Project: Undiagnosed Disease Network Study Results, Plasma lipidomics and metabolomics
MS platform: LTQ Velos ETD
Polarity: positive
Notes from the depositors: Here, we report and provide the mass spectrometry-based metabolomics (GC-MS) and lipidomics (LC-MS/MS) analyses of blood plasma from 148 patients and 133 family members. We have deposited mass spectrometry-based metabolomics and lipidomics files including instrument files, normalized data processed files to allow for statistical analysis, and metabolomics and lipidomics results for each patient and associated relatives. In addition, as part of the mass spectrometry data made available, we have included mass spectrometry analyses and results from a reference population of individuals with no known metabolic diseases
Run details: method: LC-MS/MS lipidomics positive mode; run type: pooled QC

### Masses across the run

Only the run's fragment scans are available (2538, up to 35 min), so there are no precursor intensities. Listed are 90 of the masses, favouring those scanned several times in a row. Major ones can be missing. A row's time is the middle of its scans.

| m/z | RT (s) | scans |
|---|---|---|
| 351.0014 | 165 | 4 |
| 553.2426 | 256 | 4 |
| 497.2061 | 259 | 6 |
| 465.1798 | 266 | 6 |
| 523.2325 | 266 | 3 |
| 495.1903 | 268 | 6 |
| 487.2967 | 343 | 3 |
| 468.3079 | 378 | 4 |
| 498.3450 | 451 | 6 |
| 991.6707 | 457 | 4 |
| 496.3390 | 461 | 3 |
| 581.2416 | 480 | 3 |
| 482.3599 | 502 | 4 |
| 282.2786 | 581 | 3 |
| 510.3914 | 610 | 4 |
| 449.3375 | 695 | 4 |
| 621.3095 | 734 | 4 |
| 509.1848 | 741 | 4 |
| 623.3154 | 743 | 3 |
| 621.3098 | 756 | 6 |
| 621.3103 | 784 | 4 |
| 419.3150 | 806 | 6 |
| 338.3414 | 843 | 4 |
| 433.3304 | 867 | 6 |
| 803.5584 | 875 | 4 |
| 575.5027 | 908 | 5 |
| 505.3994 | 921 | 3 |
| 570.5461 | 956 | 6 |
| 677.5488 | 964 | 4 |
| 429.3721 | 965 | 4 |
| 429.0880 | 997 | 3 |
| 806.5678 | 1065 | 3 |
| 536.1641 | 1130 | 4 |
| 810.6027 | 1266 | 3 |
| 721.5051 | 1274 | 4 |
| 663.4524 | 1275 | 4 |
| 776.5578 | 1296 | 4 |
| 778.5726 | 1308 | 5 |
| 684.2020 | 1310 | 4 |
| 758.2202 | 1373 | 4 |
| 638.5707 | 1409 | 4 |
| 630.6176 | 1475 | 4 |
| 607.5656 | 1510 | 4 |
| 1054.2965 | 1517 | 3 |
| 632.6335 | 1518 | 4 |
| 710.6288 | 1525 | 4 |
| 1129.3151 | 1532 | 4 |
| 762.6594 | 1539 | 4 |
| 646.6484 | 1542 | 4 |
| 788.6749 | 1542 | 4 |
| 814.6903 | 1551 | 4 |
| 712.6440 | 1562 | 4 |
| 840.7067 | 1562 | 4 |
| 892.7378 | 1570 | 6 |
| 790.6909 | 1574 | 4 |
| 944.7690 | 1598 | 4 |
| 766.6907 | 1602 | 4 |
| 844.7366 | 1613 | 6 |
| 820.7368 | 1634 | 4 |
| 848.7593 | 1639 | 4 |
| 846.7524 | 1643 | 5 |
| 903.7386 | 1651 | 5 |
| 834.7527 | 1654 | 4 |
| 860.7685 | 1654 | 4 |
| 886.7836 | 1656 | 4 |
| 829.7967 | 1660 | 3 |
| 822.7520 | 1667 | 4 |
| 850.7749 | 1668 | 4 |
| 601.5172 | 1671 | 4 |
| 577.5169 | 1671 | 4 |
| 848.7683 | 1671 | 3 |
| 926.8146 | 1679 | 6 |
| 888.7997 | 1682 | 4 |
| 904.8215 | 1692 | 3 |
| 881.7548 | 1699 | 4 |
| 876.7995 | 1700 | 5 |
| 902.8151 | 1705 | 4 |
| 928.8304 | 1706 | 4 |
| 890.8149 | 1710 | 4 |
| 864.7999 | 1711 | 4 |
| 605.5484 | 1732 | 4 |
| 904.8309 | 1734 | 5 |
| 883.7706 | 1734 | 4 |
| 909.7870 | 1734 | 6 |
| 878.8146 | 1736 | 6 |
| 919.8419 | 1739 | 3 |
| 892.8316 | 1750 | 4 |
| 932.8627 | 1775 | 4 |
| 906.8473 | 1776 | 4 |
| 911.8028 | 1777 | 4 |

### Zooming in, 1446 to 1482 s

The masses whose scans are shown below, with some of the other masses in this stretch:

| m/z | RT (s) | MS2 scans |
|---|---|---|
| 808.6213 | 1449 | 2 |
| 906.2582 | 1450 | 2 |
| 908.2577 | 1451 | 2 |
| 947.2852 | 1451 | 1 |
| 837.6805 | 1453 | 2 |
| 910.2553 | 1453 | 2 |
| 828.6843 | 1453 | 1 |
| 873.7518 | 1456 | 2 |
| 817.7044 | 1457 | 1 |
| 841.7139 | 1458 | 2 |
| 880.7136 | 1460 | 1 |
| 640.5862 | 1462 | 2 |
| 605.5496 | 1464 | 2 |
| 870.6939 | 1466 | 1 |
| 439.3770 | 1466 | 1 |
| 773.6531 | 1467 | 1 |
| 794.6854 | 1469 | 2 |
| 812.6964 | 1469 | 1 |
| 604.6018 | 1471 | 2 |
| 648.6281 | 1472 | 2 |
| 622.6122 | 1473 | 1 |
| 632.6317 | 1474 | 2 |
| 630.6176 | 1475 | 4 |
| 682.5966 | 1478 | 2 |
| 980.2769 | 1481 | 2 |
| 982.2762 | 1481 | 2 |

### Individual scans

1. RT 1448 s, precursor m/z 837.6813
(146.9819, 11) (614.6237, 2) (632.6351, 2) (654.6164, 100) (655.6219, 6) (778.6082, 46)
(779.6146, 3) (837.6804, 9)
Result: Probably SM 42:1;O2, C47H95N2O6P, as [M+Na]+. Confidence 0.83.
Assigned peaks:
  837.6804 precursor
  778.6082 C44H86NNaO6P+
  146.9819 C2H5NaO4P+

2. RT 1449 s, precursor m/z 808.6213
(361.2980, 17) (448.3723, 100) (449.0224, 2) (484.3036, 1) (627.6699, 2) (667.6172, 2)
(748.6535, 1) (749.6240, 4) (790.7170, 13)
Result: Ion formula C47H87NO7P+; adduct and structure open. This scan alone may not settle the call.

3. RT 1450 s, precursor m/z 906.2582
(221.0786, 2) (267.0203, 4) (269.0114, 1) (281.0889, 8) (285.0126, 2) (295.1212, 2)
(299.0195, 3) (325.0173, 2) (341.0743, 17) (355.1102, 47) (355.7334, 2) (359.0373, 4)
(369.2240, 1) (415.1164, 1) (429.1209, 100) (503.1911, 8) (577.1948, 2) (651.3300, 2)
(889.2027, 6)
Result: Reads as siloxane background ion. This scan alone may not settle the call. Confidence 0.93.

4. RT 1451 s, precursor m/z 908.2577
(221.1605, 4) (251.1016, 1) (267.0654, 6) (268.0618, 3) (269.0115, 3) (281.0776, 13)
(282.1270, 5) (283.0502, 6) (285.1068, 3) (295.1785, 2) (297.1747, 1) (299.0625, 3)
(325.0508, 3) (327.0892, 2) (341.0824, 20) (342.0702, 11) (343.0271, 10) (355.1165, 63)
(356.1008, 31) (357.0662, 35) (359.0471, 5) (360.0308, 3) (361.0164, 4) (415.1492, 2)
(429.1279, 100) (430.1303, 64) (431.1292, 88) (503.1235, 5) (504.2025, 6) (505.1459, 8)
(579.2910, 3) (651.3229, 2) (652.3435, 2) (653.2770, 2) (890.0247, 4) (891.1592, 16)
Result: Reads as siloxane background ion. This scan alone may not settle the call. Confidence 0.93.

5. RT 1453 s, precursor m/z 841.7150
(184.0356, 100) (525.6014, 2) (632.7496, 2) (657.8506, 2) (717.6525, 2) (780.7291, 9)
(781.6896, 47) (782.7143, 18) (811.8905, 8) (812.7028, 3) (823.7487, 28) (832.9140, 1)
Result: Ion formula probably C49H98N2O6P+. This scan alone may not settle the call.

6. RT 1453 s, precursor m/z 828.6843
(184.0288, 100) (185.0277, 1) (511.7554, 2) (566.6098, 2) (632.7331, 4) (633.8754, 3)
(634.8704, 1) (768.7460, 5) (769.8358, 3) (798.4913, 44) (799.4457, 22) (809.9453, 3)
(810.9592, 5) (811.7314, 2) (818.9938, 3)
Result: Ion formula C48H95NO7P+; adduct and structure open. This scan alone may not settle the call. Confidence 0.95.
Assigned peaks:
  184.0288 C8H9O3P+•

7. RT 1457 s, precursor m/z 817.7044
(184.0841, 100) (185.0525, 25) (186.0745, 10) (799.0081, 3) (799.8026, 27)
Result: Ion formula probably C47H96N2O6P+. The selected precursor is its M+2 isotope peak. Confidence 0.61.

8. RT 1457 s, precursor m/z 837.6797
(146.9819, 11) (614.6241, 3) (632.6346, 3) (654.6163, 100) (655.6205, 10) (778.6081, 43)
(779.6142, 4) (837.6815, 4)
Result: Probably SM 42:1;O2, C47H95N2O6P, as [M+Na]+. Confidence 0.82.
Assigned peaks:
  837.6815 precursor
  778.6081 C44H86NNaO6P+
  146.9819 C2H5NaO4P+

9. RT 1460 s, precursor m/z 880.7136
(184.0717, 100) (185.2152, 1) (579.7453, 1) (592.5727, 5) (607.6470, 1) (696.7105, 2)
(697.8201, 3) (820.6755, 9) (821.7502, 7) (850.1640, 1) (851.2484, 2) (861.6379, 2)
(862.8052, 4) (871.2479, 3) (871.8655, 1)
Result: Lipid: PC O-44:4 (C52H98NO7P, [M+H]+).

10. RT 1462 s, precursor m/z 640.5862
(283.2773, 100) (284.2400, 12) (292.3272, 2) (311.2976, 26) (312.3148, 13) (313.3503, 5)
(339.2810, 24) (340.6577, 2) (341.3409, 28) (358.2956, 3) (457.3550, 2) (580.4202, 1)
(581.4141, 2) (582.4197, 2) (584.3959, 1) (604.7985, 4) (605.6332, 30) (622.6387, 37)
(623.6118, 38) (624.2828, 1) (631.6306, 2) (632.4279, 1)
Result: Ion formula probably C39H78NO5+. Much of the strong signal is not assigned to this ion.

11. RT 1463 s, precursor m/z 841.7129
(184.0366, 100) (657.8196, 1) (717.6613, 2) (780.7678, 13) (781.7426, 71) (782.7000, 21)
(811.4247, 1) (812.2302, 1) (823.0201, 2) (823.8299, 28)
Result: Probably SM 44:2;O2, C49H97N2O6P, as [M+H]+. This scan alone may not settle the call. Confidence 0.79.
Assigned peaks:
  184.0366 C4H11NO5P+

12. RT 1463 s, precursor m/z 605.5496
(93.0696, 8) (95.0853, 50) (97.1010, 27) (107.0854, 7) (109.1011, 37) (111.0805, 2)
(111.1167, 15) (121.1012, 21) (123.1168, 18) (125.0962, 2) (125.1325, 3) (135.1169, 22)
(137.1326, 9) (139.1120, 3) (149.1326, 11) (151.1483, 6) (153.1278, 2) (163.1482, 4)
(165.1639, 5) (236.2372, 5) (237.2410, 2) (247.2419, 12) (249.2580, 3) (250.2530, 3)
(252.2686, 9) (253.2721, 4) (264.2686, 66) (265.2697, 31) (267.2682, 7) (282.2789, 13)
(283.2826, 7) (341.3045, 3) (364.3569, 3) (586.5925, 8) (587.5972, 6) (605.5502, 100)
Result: Ion formula probably C39H73O4+. This scan alone may not settle the call. Confidence 0.71.
Assigned peaks:
  605.5502 precursor
  267.2682 C18H35O+
  249.2580 C18H33+
  247.2419 C18H31+
  165.1639 C12H21+
  163.1482 C12H19+
  151.1483 C11H19+
  149.1326 C11H17+
  139.1120 C9H15O+
  137.1326 C10H17+
  135.1169 C10H15+
  125.1325 C9H17+
  123.1168 C9H15+
  121.1012 C9H13+
  111.1167 C8H15+
  109.1011 C8H13+
  107.0854 C8H11+
  97.1010 C7H13+
  95.0853 C7H11+
  93.0696 C7H9+

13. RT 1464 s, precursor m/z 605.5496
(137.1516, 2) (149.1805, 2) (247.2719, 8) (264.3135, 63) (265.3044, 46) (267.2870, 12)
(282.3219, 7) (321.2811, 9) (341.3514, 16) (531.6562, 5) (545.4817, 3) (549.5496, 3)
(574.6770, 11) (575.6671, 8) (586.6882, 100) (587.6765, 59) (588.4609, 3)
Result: Ion formula probably C39H73O4+. This scan alone may not settle the call.

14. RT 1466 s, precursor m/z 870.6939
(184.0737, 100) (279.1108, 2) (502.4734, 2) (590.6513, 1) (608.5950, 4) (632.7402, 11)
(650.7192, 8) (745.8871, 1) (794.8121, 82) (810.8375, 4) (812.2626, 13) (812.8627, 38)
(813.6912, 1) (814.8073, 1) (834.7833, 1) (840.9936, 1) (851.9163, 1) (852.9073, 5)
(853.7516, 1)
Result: Fragments are those of a phosphatidylcholine. Mass fits PC 42:2, C50H96NO8P, as [M+H]+.
Assigned peaks:
  650.7192 C44H92NO+
  184.0737 C5H15NO4P+

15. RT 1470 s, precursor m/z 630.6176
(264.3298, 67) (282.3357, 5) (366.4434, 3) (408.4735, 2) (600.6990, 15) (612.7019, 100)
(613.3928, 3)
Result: Ion formula C42H80NO2+; adduct and structure open. This scan alone may not settle the call. Much of the strong signal is not assigned to this ion.

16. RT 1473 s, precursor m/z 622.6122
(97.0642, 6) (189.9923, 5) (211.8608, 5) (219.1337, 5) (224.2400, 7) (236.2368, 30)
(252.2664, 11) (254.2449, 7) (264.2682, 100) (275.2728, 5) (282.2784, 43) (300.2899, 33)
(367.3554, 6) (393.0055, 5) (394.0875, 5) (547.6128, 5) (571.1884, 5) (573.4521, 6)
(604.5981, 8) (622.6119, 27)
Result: Cer 40:1;O2, C40H79NO3, [M+H]+; ceramide by its class-specific fragments. Only the total of carbons and double bonds is known.
Assigned peaks:
  622.6119 precursor
  367.3554 C24H47O2+
  300.2899 C18H38NO2+
  282.2784 C18H36NO+
  275.2728 C20H35+
  264.2682 C18H34N+
  236.2368 C16H30N+
  97.0642 C6H9O+

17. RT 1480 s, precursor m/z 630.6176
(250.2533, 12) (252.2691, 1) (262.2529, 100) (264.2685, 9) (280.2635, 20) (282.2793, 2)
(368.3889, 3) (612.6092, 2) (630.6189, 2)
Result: Ion formula C42H80NO2+; adduct and structure open. Confidence 1.00. Class: Fatty Acyls.
Assigned peaks:
  630.6189 precursor
  280.2635 C18H34NO+
  264.2685 C18H34N+
  262.2529 C18H32N+
  250.2533 C17H32N+

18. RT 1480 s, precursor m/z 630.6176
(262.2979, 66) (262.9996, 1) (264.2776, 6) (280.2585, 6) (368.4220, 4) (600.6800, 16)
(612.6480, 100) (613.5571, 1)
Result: Ion formula C42H80NO2+; adduct and structure open. This scan alone may not settle the call. Much of the strong signal is not assigned to this ion.

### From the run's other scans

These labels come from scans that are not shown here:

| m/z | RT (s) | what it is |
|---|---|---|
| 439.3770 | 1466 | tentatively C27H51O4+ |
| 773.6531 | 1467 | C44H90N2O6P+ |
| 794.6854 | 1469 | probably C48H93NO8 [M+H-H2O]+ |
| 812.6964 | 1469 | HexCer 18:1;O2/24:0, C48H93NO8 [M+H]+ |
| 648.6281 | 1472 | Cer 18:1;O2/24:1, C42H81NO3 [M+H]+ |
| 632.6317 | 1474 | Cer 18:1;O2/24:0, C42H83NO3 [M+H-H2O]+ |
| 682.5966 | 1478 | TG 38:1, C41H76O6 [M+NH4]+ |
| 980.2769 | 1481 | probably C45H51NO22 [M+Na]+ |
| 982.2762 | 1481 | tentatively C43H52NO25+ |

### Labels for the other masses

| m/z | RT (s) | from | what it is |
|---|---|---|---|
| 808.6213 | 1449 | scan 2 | probably C47H87NO7P+ |
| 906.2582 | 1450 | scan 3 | probably a siloxane background ion |
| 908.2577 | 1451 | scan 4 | probably a siloxane background ion |
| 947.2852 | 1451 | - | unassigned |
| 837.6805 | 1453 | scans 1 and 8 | likely SM 42:1;O2, C47H95N2O6P [M+Na]+ |
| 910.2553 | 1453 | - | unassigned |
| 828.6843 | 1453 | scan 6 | probably C48H95NO7P+ |
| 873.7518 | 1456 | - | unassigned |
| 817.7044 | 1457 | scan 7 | perhaps an isotope peak of C47H96N2O6P+ |
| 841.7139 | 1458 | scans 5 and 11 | likely SM 44:2;O2, C49H97N2O6P [M+H]+ |
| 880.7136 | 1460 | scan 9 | PC O-44:4, C52H98NO7P [M+H]+ |
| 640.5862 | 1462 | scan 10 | tentatively C39H78NO5+ (the spectrum may be mixed) |
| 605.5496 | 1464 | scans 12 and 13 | tentatively C39H73O4+ |
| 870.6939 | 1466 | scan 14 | PC 42:2, C50H96NO8P [M+H]+ |
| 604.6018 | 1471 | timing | probably [M+H-H2O]+ of the molecule that gives 622.6122 (Cer 40:1;O2) |
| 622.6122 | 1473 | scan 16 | Cer 40:1;O2, C40H79NO3 [M+H]+ |
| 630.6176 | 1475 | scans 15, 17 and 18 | probably C42H80NO2+ (the spectrum may be mixed) |

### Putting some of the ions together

- At 1473 s, 2 masses probably come from one molecule, Cer 40:1;O2 (C40H79NO3): 622.6122 [M+H]+ and 604.6018 [M+H-H2O]+.